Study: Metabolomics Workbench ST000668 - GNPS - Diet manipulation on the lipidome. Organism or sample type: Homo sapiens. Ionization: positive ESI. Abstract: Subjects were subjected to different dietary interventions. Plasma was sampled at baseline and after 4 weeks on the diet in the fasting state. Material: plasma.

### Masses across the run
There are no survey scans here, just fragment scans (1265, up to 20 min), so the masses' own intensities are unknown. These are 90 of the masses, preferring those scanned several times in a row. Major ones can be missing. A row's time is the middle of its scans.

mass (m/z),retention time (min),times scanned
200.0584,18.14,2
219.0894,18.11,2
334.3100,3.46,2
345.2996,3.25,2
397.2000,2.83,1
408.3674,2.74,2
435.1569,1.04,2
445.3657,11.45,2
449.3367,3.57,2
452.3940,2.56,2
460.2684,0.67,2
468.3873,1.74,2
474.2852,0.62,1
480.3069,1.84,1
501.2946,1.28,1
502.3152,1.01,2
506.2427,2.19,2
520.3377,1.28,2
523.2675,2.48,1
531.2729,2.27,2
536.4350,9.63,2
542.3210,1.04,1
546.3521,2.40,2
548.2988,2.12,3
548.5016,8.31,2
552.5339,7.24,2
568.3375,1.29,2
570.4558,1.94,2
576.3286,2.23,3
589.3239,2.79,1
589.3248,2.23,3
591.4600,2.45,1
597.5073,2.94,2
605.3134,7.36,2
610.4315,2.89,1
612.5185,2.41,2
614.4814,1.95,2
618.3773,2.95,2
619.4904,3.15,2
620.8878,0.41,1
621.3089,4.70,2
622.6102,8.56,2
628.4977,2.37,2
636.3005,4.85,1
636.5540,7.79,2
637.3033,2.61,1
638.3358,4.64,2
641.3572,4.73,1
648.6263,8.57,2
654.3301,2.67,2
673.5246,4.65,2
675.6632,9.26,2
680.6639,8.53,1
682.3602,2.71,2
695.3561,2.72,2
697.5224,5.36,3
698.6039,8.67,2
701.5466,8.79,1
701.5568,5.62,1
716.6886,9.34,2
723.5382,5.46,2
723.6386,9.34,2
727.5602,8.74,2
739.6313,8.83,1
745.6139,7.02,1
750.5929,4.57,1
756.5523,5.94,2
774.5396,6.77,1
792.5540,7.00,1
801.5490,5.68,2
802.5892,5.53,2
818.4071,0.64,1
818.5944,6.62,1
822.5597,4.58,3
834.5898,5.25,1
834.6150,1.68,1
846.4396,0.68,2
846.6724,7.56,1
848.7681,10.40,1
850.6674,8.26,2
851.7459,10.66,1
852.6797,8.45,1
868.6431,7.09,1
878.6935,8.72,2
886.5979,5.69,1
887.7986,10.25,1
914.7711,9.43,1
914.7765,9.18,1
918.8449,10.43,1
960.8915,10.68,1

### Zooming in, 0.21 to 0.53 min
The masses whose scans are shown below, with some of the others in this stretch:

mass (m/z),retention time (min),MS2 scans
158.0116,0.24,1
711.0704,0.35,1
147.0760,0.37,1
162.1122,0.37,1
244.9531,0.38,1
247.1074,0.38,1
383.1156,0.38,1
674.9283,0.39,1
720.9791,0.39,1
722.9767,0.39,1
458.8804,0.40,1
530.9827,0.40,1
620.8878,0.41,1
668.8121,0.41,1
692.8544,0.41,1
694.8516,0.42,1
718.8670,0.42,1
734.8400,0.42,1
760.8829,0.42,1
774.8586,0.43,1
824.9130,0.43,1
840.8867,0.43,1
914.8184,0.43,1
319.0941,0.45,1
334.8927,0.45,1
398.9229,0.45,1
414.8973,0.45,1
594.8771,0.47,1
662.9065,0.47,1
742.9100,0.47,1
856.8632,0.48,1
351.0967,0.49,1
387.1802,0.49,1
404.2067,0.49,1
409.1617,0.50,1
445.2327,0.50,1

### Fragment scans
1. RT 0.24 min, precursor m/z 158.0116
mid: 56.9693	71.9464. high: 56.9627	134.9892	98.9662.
Reads as inorganic or metal-containing ion.

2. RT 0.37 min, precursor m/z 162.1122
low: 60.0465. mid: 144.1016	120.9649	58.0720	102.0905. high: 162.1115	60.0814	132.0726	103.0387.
The ion is C7H16NO3+.
Assigned peaks:
60.0814: C3H10N+
102.0905: C5H12NO+ (loss of C2H4O2)
103.0387: C4H7O3+ (loss of C3H9N)
144.1016: C7H14NO2+ (loss of H2O)
162.1115: C7H16NO3+ (precursor)

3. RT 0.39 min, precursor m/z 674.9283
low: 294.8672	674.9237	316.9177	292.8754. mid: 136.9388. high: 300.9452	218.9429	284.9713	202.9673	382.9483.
Reads as inorganic or metal-containing ion.

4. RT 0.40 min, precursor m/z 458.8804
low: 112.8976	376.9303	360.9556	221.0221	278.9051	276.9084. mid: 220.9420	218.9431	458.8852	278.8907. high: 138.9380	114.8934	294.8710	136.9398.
Reads as inorganic or metal-containing ion.

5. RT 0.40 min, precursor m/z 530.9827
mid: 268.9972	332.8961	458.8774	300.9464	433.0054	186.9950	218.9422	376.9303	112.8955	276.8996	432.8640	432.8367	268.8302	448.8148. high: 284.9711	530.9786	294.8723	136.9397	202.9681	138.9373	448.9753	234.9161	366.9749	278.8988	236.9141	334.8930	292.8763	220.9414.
Reads as inorganic or metal-containing ion.

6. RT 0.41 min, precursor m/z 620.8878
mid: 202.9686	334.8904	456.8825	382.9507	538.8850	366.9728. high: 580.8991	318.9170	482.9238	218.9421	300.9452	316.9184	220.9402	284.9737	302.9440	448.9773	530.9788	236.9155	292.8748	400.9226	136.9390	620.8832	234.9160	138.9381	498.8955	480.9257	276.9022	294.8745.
Probably not a sample metabolite as such: salt cluster ion, C10H18O14ClPNa5K2+.

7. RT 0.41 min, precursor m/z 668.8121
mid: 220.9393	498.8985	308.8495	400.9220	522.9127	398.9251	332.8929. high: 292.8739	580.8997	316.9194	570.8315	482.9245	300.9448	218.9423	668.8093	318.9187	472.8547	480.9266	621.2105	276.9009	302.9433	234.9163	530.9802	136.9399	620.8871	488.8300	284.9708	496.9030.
Reads as inorganic or metal-containing ion.

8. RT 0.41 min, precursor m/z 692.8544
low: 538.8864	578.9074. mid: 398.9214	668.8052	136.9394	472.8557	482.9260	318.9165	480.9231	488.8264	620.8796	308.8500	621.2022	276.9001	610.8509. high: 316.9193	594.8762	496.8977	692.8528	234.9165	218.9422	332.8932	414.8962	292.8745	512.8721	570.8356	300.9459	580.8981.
Reads as inorganic or metal-containing ion.

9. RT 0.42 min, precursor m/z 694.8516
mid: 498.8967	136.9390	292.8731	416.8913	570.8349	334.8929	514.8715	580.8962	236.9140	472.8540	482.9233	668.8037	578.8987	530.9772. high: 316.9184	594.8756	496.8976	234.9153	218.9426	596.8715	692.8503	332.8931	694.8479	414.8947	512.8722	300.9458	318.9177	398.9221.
Reads as inorganic or metal-containing ion.

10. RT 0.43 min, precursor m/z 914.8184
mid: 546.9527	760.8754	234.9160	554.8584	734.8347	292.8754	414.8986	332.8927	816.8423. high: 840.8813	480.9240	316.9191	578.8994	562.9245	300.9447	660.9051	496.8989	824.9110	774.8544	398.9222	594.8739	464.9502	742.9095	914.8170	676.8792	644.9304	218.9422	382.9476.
Best ion formula, uncertain: C58H108NO6+. A better scan would help confirm this. Much of the strong signal is not assigned to this ion.

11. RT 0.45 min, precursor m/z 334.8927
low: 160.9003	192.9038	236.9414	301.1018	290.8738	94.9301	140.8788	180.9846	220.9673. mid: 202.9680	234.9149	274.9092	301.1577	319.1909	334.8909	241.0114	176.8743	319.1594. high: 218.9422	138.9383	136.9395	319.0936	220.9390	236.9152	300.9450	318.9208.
Reads as inorganic or metal-containing ion.

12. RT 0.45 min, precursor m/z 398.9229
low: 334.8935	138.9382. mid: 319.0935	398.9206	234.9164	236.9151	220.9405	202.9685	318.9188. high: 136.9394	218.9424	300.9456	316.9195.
Reads as inorganic or metal-containing ion.

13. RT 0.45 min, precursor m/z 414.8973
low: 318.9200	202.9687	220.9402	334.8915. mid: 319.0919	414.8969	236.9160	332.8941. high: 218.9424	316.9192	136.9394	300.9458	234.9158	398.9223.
Reads as inorganic or metal-containing ion.

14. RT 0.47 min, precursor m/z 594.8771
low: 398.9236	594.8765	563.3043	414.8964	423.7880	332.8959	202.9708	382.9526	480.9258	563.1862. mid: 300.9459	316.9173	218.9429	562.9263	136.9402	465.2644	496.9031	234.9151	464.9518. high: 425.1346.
Reads as inorganic or metal-containing ion.

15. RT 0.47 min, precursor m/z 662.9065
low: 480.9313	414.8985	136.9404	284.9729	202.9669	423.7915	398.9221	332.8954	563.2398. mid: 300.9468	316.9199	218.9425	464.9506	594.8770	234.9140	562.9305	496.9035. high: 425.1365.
Reads as inorganic or metal-containing ion.

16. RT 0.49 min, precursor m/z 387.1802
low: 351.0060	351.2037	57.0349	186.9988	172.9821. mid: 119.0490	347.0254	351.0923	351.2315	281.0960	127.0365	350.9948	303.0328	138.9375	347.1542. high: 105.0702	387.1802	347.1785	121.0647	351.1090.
Best ion formula, uncertain: C22H27O6+. A better scan would help confirm this.

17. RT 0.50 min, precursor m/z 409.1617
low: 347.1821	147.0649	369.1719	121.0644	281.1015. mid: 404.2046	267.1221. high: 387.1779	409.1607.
Best ion formula, uncertain: C22H26NaO6+. Another ion of the same compound would help confirm this. Much of the strong signal is not assigned to this ion.

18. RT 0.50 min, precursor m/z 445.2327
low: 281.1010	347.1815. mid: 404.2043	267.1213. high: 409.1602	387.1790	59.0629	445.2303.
The ion is C24H33N2O6+. Another ion of the same compound would help confirm this. Much of the strong signal is not assigned to this ion.

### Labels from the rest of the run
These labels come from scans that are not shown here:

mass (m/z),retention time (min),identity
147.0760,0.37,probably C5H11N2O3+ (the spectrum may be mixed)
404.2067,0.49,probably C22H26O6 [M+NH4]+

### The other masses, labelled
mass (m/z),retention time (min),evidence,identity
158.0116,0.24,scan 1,probably an inorganic or metal-containing ion
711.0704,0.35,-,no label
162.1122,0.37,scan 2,C7H16NO3+
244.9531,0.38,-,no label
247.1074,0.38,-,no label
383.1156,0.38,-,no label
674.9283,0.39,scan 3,probably an inorganic or metal-containing ion
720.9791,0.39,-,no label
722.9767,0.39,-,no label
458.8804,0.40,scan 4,probably an inorganic or metal-containing ion
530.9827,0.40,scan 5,probably an inorganic or metal-containing ion
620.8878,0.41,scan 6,probably a salt cluster ion
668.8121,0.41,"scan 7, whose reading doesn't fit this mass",no label
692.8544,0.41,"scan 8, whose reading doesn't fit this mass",no label
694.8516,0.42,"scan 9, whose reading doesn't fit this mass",no label
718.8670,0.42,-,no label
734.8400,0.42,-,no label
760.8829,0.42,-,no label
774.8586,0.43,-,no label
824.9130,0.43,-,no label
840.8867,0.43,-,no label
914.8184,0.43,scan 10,tentatively C58H108NO6+ (the spectrum may be mixed)
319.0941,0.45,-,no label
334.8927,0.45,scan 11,probably an inorganic or metal-containing ion
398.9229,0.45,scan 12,probably an inorganic or metal-containing ion
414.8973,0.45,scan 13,probably an inorganic or metal-containing ion
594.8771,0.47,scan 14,probably an inorganic or metal-containing ion
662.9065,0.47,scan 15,probably an inorganic or metal-containing ion
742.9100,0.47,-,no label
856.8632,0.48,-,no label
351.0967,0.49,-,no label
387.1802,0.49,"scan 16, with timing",probably [M+H]+ of the molecule that gives 404.2067 (C22H26O6)
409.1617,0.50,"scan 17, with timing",probably [M+Na]+ of the molecule that gives 404.2067 (C22H26O6)
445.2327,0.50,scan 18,probably C24H33N2O6+ (the spectrum may be mixed)

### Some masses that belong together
- At 0.49 min, 3 masses probably come from one molecule, C22H26O6: 404.2067 [M+NH4]+, 387.1802 [M+H]+ and 409.1617 [M+Na]+.